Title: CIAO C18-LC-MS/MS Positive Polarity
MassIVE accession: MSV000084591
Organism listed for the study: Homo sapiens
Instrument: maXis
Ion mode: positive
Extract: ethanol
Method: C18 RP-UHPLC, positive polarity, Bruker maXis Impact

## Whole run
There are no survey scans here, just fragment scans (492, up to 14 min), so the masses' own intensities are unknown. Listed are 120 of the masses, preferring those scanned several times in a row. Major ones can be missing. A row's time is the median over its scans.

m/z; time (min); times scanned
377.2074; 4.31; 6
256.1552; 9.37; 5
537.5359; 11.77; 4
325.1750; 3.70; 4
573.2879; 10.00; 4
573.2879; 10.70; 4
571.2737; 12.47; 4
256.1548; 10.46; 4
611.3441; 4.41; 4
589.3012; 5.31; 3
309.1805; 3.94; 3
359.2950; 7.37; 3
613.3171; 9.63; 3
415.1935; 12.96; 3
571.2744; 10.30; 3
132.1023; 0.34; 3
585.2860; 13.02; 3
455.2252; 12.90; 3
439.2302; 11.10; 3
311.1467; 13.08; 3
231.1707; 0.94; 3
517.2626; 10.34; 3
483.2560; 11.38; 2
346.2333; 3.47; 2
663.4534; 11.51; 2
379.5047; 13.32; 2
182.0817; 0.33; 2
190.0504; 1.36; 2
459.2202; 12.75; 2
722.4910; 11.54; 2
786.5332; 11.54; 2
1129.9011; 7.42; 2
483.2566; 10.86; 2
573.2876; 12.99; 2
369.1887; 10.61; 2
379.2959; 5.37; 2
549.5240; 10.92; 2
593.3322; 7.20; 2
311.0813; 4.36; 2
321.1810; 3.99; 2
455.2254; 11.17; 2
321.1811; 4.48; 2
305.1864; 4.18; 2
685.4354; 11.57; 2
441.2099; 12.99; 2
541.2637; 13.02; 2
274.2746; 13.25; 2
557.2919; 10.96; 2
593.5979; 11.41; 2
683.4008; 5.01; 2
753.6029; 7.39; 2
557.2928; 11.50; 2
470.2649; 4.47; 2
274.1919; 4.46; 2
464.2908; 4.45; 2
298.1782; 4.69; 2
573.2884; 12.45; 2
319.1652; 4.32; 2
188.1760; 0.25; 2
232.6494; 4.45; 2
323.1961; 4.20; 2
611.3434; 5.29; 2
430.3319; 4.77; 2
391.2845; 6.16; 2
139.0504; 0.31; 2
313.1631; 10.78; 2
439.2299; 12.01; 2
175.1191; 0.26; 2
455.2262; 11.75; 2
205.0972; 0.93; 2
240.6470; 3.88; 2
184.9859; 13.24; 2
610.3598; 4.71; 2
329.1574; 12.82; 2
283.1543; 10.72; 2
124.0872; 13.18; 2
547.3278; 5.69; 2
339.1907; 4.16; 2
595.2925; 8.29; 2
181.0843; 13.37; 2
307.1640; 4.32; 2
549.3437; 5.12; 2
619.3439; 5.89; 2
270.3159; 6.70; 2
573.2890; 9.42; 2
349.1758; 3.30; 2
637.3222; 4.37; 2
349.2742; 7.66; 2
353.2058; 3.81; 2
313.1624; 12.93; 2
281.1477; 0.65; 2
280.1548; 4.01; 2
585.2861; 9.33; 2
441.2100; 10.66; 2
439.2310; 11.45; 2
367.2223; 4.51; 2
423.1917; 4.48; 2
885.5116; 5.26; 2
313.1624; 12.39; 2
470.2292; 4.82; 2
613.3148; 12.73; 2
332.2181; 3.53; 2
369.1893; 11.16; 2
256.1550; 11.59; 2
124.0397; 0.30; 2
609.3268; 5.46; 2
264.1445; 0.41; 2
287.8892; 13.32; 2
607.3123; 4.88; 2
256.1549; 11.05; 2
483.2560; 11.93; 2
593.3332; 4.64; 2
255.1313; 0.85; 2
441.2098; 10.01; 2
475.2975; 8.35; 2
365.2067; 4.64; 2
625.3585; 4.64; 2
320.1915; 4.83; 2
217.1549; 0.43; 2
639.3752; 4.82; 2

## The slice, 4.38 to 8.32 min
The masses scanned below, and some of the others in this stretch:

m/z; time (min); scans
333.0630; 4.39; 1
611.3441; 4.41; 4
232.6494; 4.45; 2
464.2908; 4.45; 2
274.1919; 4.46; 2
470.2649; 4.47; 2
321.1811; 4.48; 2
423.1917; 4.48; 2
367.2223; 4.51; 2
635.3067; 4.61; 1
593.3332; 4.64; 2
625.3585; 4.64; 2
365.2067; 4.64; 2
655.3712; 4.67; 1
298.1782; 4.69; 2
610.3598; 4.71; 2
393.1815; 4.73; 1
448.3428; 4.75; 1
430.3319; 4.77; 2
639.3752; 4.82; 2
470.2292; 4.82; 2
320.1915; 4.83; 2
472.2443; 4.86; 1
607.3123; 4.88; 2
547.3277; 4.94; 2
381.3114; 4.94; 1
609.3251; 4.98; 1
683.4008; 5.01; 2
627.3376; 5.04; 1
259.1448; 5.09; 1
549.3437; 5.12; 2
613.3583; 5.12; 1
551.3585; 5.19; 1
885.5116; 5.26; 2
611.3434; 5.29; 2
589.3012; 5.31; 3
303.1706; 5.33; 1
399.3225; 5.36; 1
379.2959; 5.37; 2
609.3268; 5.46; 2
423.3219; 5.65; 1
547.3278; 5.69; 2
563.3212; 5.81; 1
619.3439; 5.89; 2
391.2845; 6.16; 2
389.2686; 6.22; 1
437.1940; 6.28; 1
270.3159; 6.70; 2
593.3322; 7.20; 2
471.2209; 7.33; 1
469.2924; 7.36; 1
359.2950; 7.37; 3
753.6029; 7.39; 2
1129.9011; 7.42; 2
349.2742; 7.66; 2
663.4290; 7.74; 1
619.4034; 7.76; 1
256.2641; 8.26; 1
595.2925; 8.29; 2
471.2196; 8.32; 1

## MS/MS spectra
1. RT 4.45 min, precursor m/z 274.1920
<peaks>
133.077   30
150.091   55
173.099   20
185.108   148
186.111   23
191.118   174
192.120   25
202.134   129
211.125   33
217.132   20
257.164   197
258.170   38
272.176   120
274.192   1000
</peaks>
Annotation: Tentatively 1-(2-ethoxyethyl)-2-piperidin-4-ylbenzimidazole, CCOCCn1c(C2CCNCC2)nc2ccccc21 or a related isomer (C16H23N3O, [M+H]+). (p = 0.51).
Peak formulas, by exact mass: 133.077 C8H9N2+ (loss of C8H15NO); 150.091 C9H12NO+ (loss of C7H12N2); 185.108 C12H13N2+ (loss of C4H11NO); 191.118 C11H15N2O+ (loss of C5H9N); 202.134 C12H16N3+ (loss of C4H8O); 257.164 C16H21N2O+ (loss of NH3); 274.192 precursor
Candidates for C16H23N3O [M+H]+, with the chance of each: 1-(2-ethoxyethyl)-2-piperidin-4-ylbenzimidazole, CCOCCn1c(C2CCNCC2)nc2ccccc21: 0.37; not listed: 0.63

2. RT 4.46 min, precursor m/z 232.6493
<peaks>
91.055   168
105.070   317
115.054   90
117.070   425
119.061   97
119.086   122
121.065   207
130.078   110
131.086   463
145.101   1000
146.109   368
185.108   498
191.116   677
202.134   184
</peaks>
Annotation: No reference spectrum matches. No confident formula.

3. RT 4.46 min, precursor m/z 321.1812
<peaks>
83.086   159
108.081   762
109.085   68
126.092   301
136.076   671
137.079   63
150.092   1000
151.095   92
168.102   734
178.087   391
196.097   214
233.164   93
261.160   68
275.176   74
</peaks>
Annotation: C17H25N2O4+; most likely C17H24N2O4 as [M+H]+. No structure assigned. (p = 0.91).
Peak formulas, by exact mass: 83.086 C6H11+; 108.081 C7H10N+; 126.092 C7H12NO+ (loss of C10H13NO3); 136.076 C8H10NO+ (loss of C9H15NO3); 150.092 C9H12NO+ (loss of C8H13NO3); 168.102 C9H14NO2+ (loss of C8H11NO2); 178.087 C10H12NO2+ (loss of C7H13NO2); 196.097 C10H14NO3+ (loss of C7H11NO); 233.164 C14H21N2O+ (loss of C3H4O3); 261.160 C15H21N2O2+ (loss of C2H4O2); 275.176 C16H23N2O2+ (loss of CH2O2)

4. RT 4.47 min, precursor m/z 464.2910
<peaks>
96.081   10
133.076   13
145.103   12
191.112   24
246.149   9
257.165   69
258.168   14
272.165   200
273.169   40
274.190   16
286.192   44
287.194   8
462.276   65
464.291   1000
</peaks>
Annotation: [M+H]+ of C28H37N3O3. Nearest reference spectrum Bilastine, CCOCCn1c(C2CCN(CCc3ccc(C(C)(C)C(=O)O)cc3)CC2)nc2ccccc21; the fit is partial, so an isomer is as likely. (Organoheterocyclic compounds > Benzimidazoles).
Peak formulas, by exact mass: 96.081 C6H10N+; 133.076 C8H9N2+; 246.149 C15H20NO2+; 257.165 C16H21N2O+; 272.165 C17H22NO2+ (loss of C11H16N2O); 286.192 C17H24N3O+ (loss of C11H14O2); 464.291 precursor

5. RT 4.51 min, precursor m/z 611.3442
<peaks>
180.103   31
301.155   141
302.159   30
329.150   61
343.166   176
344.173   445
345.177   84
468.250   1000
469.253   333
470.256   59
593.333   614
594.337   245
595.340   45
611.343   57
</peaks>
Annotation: C33H47N4O7+; most likely C33H46N4O7 as [M+H]+. No structure assigned. (p = 0.99). Class: Tetrapyrroles and derivatives.
Peak formulas, by exact mass: 301.155 C17H21N2O3+; 329.150 C18H21N2O4+; 343.166 C19H23N2O4+; 344.173 C19H24N2O4+•; 468.250 C26H34N3O5+ (loss of C7H13NO2); 593.333 C33H45N4O6+ (loss of H2O); 611.343 precursor
Candidates for C33H46N4O7 [M+H]+, with the chance of each: CCC1C(C=C2NC(Cc3[nH]c(CC4NC(=O)C(C(C)O)=C4C)c(C)c3CCC(=O)O)=C(CCC(=O)O)C2C)NC(=O)C1C: 0.06; CC=C1C(O)NC(Cc2[nH]c(C=c3[nH]c(=C(O)C4NC(=O)C(C)C4CC)c(C)c3CCC(=O)O)c(CCC(=O)O)c2C)C1C: 0.06; not listed: 0.88

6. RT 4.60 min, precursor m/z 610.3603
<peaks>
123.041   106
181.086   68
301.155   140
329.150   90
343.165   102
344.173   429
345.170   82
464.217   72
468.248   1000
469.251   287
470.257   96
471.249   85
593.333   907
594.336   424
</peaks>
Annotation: Ion formula C33H48N5O6+; adduct and structure open. This ion alone may not settle the call. (p = 0.92).
Peak formulas, by exact mass: 301.155 C17H21N2O3+; 329.150 C18H21N2O4+; 343.165 C19H23N2O4+; 344.173 C17H22N5O3+; 464.217 C26H30N3O5+ (loss of C7H18N2O); 468.248 C26H34N3O5+ (loss of C7H14N2O); 471.249 C26H35N2O6+ (loss of C7H13N3); 593.333 C33H45N4O6+ (loss of NH3)

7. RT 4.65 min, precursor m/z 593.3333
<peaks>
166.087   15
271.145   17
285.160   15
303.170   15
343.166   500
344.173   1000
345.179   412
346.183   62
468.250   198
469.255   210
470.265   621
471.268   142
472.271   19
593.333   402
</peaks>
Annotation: C33H45N4O6+; most likely C33H44N4O6 as [M+H]+. No structure assigned. (p = 0.98). Class: Tetrapyrroles and derivatives.
Peak formulas, by exact mass: 343.166 C19H23N2O4+; 344.173 C19H24N2O4+•; 468.250 C26H34N3O5+ (loss of C7H11NO); 470.265 C26H36N3O5+ (loss of C7H9NO); 593.333 precursor
Candidates for C33H44N4O6 [M+H]+, with the chance of each: Urobilinogen, CCC1=C(C)C(Cc2[nH]c(Cc3[nH]c(CC4NC(=O)C(C)=C4CC)c(C)c3CCC(=O)O)c(CCC(=O)O)c2C)NC1=O: 0.49; CCC1=C(C)C(Cc2[nH]c(Cc3[nH]c(CC4NC(=O)C(CC)=C4C)c(C)c3CCC(=O)O)c(CCC(=O)O)c2C)NC1=O: 0.03; CCC=C(C)C(Cc1[nH]c(C=C2N=C(CC3NC(=O)C(C)=C3CC)C(C)=C2CCC(=O)O)c(CCC(=O)O)c1C)NC=O: 0.03; not listed: 0.45

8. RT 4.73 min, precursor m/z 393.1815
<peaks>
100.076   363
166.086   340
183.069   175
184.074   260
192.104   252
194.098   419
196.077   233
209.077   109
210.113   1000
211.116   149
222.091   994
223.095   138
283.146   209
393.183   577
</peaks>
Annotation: [M+H]+ of C23H24N2O4; best candidate, uncertain: Oc1ccccc1OCCNCC(O)COc1cccc2[nH]c3ccccc3c12. (p = 0.68). Class: Indoles and derivatives.
Peak formulas, by exact mass: 100.076 C5H10NO+; 166.086 C9H12NO2+; 183.069 C12H9NO+•; 194.098 C14H12N+ (loss of C9H13NO4); 196.077 C13H10NO+ (loss of C10H15NO3); 210.113 C11H16NO3+ (loss of C12H9NO); 222.091 C15H12NO+ (loss of C8H13NO3); 283.146 C17H19N2O2+ (loss of C6H6O2); 393.183 precursor
Candidates for C23H24N2O4 [M+H]+, with the chance of each: Oc1ccccc1OCCNCC(O)COc1cccc2[nH]c3ccccc3c12: 0.68; not listed: 0.32

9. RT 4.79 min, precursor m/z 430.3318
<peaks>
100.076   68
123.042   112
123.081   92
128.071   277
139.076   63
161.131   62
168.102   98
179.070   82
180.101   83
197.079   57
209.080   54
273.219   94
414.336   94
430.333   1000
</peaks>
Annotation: Ion formula C27H44NO3+; adduct and structure open. (p = 0.94).
Peak formulas, by exact mass: 100.076 C5H10NO+; 128.071 C6H10NO2+; 139.076 C8H11O2+; 168.102 C9H14NO2+; 179.070 C10H11O3+; 180.101 C10H14NO2+; 430.333 precursor

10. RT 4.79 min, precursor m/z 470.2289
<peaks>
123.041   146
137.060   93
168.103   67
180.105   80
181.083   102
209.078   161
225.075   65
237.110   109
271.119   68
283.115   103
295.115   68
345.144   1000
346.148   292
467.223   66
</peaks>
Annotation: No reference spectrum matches. No confident formula. By mass alone: 168.103 C9H14NO2+.

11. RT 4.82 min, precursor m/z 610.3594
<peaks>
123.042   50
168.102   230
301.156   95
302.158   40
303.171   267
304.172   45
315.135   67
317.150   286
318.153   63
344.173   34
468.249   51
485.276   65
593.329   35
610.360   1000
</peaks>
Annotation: Elutes with scan 7, and together they fit one molecule, C33H44N4O6, as [M+H]+ there and [M+NH4]+ here. The ion is then C33H48N5O6+.
Peak formulas, by exact mass: 168.102 C9H14NO2+; 301.156 C17H21N2O3+; 303.171 C17H23N2O3+; 315.135 C17H19N2O4+; 317.150 C17H21N2O4+; 344.173 C17H22N5O3+; 468.249 C26H34N3O5+ (loss of C7H14N2O); 485.276 C26H37N4O5+ (loss of C7H11NO); 610.360 precursor
Candidates for C33H44N4O6 [M+NH4]+, with the chance of each: Urobilinogen, CCC1=C(C)C(Cc2[nH]c(Cc3[nH]c(CC4NC(=O)C(C)=C4CC)c(C)c3CCC(=O)O)c(CCC(=O)O)c2C)NC1=O: 0.33; CCC1=C(C)C(Cc2[nH]c(Cc3[nH]c(CC4NC(=O)C(CC)=C4C)c(C)c3CCC(=O)O)c(CCC(=O)O)c2C)NC1=O: 0.03; not listed: 0.64

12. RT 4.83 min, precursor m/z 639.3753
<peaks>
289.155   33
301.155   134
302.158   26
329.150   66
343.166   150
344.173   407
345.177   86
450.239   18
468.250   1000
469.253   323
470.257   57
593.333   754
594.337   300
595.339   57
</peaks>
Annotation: C35H51N4O7+; most likely C35H50N4O7 as [M+H]+. No structure assigned. (p = 0.93).
Peak formulas, by exact mass: 301.155 C17H21N2O3+; 329.150 C18H21N2O4+; 343.166 C19H23N2O4+; 344.173 C19H24N2O4+•; 468.250 C26H34N3O5+ (loss of C9H17NO2); 593.333 C33H45N4O6+ (loss of C2H6O)

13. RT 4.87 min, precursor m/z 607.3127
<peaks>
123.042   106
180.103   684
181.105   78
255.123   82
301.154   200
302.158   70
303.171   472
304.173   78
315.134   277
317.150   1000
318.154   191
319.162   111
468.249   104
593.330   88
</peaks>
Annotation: C33H43N4O7+; most likely C33H42N4O7 as [M+H]+. No structure assigned. (p = 0.94).
Peak formulas, by exact mass: 180.103 C10H14NO2+; 301.154 C17H21N2O3+; 303.171 C17H23N2O3+; 315.134 C17H19N2O4+; 317.150 C17H21N2O4+; 319.162 C12H23N4O6+; 468.249 C26H34N3O5+ (loss of C7H9NO2)
Candidates for C33H42N4O7 [M+H]+, with the chance of each: C=CC1=C(C)C(Cc2[nH]c(Cc3[nH]c(C=C4NC(=O)C(C)C4CC)c(C)c3CCC(=O)O)c(CC(O)C(=O)O)c2C)NC1=O: 0.08; C=CC1=C(C)C(Cc2[nH]c(Cc3[nH]c(C=C4NC(=O)C(C)C4CCO)c(C)c3CCC(=O)O)c(CCC(=O)O)c2C)NC1=O: 0.04; C=CC1=C(C)C(Cc2[nH]c(Cc3[nH]c(C=C4NC(=O)C(C)C4C(C)O)c(C)c3CCC(=O)O)c(CCC(=O)O)c2C)NC1=O: 0.04; CC=C1C(=O)NC(Cc2[nH]c(Cc3[nH]c(C=C4NC(=O)C(C)C4CC)c(C)c3CCC(=O)O)c(CCC(=O)O)c2C)C1=CO: 0.03; not listed: 0.81

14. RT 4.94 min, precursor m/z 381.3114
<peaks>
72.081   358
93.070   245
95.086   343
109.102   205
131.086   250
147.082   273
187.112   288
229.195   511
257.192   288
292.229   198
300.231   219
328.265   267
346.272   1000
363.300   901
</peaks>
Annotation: C22H41N2O3+; most likely C22H40N2O3 as [M+H]+. No structure assigned. (p = 0.80).
Peak formulas, by exact mass: 72.081 C4H10N+; 93.070 C7H9+; 95.086 C7H11+; 109.102 C8H13+; 131.086 C10H11+; 187.112 C13H15O+; 292.229 C18H30NO2+ (loss of C4H11NO); 328.265 C22H34NO+ (loss of 2 H2O + NH3); 363.300 C22H39N2O2+ (loss of H2O)
Candidates for C22H40N2O3 [M+H]+, with the chance of each: CCCCCC(O)C=CC1CCC(=O)C1CCCCC(=O)NCCCCN (in silico): 0.13; not listed: 0.87

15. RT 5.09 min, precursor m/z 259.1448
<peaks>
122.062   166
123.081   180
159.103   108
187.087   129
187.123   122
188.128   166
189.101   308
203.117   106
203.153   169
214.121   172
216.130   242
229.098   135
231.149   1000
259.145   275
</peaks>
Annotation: Ion formula probably C15H19N2O2+. (p = 0.52).
Peak formulas, by exact mass: 187.087 C11H11N2O+ (loss of C4H8O); 187.123 C12H15N2+ (loss of C3H4O2); 229.098 C13H13N2O2+ (loss of C2H6); 231.149 C14H19N2O+ (loss of CO); 259.145 precursor

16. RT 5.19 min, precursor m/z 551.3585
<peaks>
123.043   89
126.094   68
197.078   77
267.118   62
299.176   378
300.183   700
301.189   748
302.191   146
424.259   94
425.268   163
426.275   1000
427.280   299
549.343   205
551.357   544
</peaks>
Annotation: Ion formula probably C32H47N4O4+. (p = 0.50).
Peak formulas, by exact mass: 267.118 C21H15+; 299.176 C18H23N2O2+; 300.183 C18H24N2O2+•; 424.259 C25H34N3O3+ (loss of C7H13NO); 426.275 C25H36N3O3+ (loss of C7H11NO); 551.357 precursor

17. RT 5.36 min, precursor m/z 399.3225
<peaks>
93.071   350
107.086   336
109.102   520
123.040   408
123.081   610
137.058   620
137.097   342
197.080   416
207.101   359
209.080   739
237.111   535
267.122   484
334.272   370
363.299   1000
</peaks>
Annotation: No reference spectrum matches. No confident formula. By mass alone: 109.102 C8H13+, 107.086 C8H11+.

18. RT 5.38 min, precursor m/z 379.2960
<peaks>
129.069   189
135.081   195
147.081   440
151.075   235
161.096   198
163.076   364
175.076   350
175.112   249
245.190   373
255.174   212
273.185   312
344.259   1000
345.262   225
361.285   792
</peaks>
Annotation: Ion formula probably C22H39N2O3+. (p = 0.54).
Peak formulas, by exact mass: 129.069 C10H9+; 135.081 C9H11O+; 147.081 C10H11O+; 151.075 C9H11O2+; 161.096 C11H13O+; 163.076 C10H11O2+; 175.076 C11H11O2+; 175.112 C12H15O+; 245.190 C17H25O+ (loss of C5H14N2O2); 344.259 C22H34NO2+ (loss of H2O + NH3); 361.285 C22H37N2O2+ (loss of H2O)

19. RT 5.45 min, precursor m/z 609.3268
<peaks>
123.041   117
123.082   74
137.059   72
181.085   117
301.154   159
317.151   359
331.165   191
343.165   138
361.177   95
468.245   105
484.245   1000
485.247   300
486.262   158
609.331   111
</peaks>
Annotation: C33H45N4O7+; most likely C33H44N4O7 as [M+H]+. No structure assigned. (p = 0.93). Class: Tetrapyrroles and derivatives.
Peak formulas, by exact mass: 301.154 C17H21N2O3+; 317.151 C17H21N2O4+; 331.165 C18H23N2O4+; 343.165 C19H23N2O4+; 361.177 C19H25N2O5+; 484.245 C26H34N3O6+ (loss of C7H11NO); 486.262 C26H36N3O6+ (loss of C7H9NO); 609.331 precursor

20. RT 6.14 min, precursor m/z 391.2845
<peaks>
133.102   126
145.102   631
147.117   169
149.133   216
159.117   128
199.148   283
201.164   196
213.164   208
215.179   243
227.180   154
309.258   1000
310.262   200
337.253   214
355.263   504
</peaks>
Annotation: C24H38O4, seen as [M+H]+. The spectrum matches 12-Ketolithocholic acid, OC1CCC2(C)C(CCC3C2CC(=O)C2(C)C(C(C)CCC(=O)O)CCC32)C1 (MSI level 2). Belongs to Lipids and lipid-like molecules / Steroids and steroid derivatives.
Peak formulas, by exact mass: 133.102 C10H13+; 145.102 C11H13+; 147.117 C11H15+; 149.133 C11H17+; 159.117 C12H15+; 199.148 C15H19+ (loss of C9H20O4); 201.164 C15H21+ (loss of C9H18O4); 213.164 C16H21+ (loss of C8H18O4); 215.179 C16H23+ (loss of C8H16O4); 227.180 C17H23+ (loss of C7H16O4); 309.258 C23H33+; 337.253 C24H33O+ (loss of 3 H2O); 355.263 C24H35O2+ (loss of 2 H2O)

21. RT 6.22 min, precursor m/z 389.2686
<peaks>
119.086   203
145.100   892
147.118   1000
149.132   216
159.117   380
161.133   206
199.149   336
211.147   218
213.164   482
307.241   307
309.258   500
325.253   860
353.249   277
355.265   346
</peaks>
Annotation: [M+H]+ of C24H36O4; best candidate, uncertain: 3,12-Diketocholanic acid, CC(CCC(=O)O)C1CCC2C3CCC4CC(=O)CCC4(C)C3CC(=O)C12C. (p = 0.66). Class: Steroids and steroid derivatives.
Peak formulas, by exact mass: 119.086 C9H11+; 145.100 C11H13+; 147.118 C11H15+; 149.132 C11H17+; 159.117 C12H15+; 161.133 C12H17+; 199.149 C15H19+ (loss of C9H18O4); 213.164 C16H21+ (loss of C8H16O4); 307.241 C23H31+; 309.258 C23H33+ (loss of CH4O4); 325.253 C23H33O+ (loss of CH2O2 + H2O); 353.249 C24H33O2+ (loss of 2 H2O)
Candidates for C24H36O4 [M+H]+, with the chance of each: 3,12-Diketocholanic acid, CC(CCC(=O)O)C1CCC2C3CCC4CC(=O)CCC4(C)C3CC(=O)C12C: 0.66; 7,12-Dioxo-5beta-cholan-24-oic acid, CC(CCC(=O)O)C1CCC2C3C(=O)CC4CCCCC4(C)C3CC(=O)C12C: 0.03; not listed: 0.31

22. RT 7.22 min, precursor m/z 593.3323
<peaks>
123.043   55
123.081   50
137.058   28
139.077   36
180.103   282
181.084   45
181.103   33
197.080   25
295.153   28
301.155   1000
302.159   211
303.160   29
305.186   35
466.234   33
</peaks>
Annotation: C33H45N4O6+; most likely C33H44N4O6 as [M+H]+. No structure assigned. (p = 0.94). Class: Tetrapyrroles and derivatives.
Peak formulas, by exact mass: 180.103 C10H14NO2+; 301.155 C17H21N2O3+
Candidates for C33H44N4O6 [M+H]+, with the chance of each: Urobilinogen, CCC1=C(C)C(Cc2[nH]c(Cc3[nH]c(CC4NC(=O)C(C)=C4CC)c(C)c3CCC(=O)O)c(CCC(=O)O)c2C)NC1=O: 0.45; not listed: 0.55

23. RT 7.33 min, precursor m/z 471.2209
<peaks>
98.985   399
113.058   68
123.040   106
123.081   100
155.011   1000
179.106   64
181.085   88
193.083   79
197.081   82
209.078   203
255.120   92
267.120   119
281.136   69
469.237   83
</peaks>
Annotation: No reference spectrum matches. No confident formula.

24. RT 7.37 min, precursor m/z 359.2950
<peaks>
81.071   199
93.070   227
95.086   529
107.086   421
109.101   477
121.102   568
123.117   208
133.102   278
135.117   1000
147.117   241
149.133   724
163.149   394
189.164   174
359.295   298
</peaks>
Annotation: Ion formula C24H39O2+; adduct and structure open. (p = 1.00). Class: Steroids and steroid derivatives.
Peak formulas, by exact mass: 81.071 C6H9+; 93.070 C7H9+; 95.086 C7H11+; 107.086 C8H11+; 109.101 C8H13+; 121.102 C9H13+; 123.117 C9H15+; 133.102 C10H13+; 135.117 C10H15+; 147.117 C11H15+; 149.133 C11H17+; 163.149 C12H19+ (loss of C12H20O2); 189.164 C14H21+ (loss of C10H18O2); 359.295 precursor

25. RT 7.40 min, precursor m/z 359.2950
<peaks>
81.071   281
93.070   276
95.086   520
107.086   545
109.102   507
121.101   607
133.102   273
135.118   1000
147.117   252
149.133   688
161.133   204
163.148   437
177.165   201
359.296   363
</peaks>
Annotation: Ion formula C24H39O2+; adduct and structure open. (p = 1.00). Class: Steroids and steroid derivatives.
Peak formulas, by exact mass: 81.071 C6H9+; 93.070 C7H9+; 95.086 C7H11+; 107.086 C8H11+; 109.102 C8H13+; 121.101 C9H13+; 133.102 C10H13+; 135.118 C10H15+; 147.117 C11H15+; 149.133 C11H17+; 161.133 C12H17+ (loss of C12H22O2); 163.148 C12H19+ (loss of C12H20O2); 177.165 C13H21+ (loss of C11H18O2); 359.296 precursor

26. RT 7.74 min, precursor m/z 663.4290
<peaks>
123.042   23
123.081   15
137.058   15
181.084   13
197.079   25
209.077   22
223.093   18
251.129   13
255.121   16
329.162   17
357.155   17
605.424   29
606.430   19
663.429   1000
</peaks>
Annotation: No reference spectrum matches. No confident formula.

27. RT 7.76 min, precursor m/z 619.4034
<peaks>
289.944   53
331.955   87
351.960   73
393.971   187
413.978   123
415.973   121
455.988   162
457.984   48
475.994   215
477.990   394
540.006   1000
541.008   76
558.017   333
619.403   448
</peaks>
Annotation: Ion formula probably C30H60NaO11+. Some main peaks are unassigned, so the spectrum may be mixed.

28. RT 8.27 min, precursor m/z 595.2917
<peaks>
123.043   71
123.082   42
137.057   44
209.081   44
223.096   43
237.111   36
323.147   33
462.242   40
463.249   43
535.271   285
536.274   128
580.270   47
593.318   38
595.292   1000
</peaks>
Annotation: Ion formula probably C35H39N4O5+. (p = 0.56). Class: Tetrapyrroles and derivatives.
Peak formulas, by exact mass: 223.096 C10H13N3O3+•; 323.147 C15H21N3O5+•; 462.242 C32H32NO2+ (loss of C3H7N3O3); 535.271 C33H35N4O3+ (loss of C2H4O2); 580.270 C34H36N4O5+•; 595.292 precursor

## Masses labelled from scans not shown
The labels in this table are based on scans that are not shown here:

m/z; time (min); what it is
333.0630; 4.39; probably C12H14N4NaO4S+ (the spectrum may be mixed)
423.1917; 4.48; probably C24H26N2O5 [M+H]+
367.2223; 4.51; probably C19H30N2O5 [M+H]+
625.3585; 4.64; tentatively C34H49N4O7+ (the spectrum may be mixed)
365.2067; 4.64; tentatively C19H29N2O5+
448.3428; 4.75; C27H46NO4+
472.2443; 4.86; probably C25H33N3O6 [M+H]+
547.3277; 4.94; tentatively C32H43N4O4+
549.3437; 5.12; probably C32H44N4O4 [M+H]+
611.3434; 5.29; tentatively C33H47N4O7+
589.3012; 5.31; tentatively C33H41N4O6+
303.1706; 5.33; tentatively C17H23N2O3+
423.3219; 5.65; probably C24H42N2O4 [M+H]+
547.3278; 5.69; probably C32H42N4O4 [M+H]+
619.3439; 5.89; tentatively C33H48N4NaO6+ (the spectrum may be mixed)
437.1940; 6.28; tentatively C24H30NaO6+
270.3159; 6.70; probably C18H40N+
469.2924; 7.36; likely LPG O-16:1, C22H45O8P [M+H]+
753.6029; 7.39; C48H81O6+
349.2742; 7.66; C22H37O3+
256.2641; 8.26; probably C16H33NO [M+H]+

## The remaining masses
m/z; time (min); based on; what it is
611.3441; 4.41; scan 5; probably C33H46N4O7 [M+H]+
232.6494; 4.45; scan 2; not assigned
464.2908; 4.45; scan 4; tentatively Bilastine or an isomer, C28H37N3O3 [M+H]+
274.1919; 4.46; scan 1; tentatively 1-(2-ethoxyethyl)-2-piperidin-4-ylbenzimidazole or an isomer, C16H23N3O [M+H]+
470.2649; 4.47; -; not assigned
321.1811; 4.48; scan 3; probably C17H24N2O4 [M+H]+
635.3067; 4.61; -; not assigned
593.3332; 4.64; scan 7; probably C33H44N4O6 [M+H]+
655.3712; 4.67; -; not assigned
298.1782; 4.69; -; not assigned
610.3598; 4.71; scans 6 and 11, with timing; probably [M+NH4]+ of the molecule that gives 593.3332 (C33H44N4O6)
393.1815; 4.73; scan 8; tentatively Oc1ccccc1OCCNCC(O)COc1cccc2[nH]c3ccccc3c12, C23H24N2O4 [M+H]+
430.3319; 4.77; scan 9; C27H44NO3+
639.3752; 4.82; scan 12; probably C35H50N4O7 [M+H]+
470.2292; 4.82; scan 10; not assigned
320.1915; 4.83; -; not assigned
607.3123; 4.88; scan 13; probably C33H42N4O7 [M+H]+
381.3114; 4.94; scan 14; probably C22H40N2O3 [M+H]+
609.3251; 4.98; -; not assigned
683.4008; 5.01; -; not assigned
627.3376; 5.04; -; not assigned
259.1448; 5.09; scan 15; tentatively C15H19N2O2+
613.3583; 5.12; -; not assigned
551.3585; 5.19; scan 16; tentatively C32H47N4O4+
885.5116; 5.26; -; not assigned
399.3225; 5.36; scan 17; not assigned
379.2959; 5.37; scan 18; tentatively C22H39N2O3+
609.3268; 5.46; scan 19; probably C33H44N4O7 [M+H]+
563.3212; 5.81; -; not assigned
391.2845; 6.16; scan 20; putatively 12-Ketolithocholic acid, C24H38O4 [M+H]+
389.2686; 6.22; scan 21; tentatively 3,12-Diketocholanic acid, C24H36O4 [M+H]+
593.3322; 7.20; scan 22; probably C33H44N4O6 [M+H]+
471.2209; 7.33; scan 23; not assigned
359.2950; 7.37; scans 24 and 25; C24H39O2+
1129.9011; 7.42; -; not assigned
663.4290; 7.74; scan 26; not assigned
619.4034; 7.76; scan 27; tentatively C30H60NaO11+ (the spectrum may be mixed)
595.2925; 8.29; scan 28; tentatively C35H39N4O5+
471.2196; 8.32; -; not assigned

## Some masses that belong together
- At 4.64 min, 2 masses probably come from one molecule, C33H44N4O6: 593.3332 [M+H]+ and 610.3598 [M+NH4]+.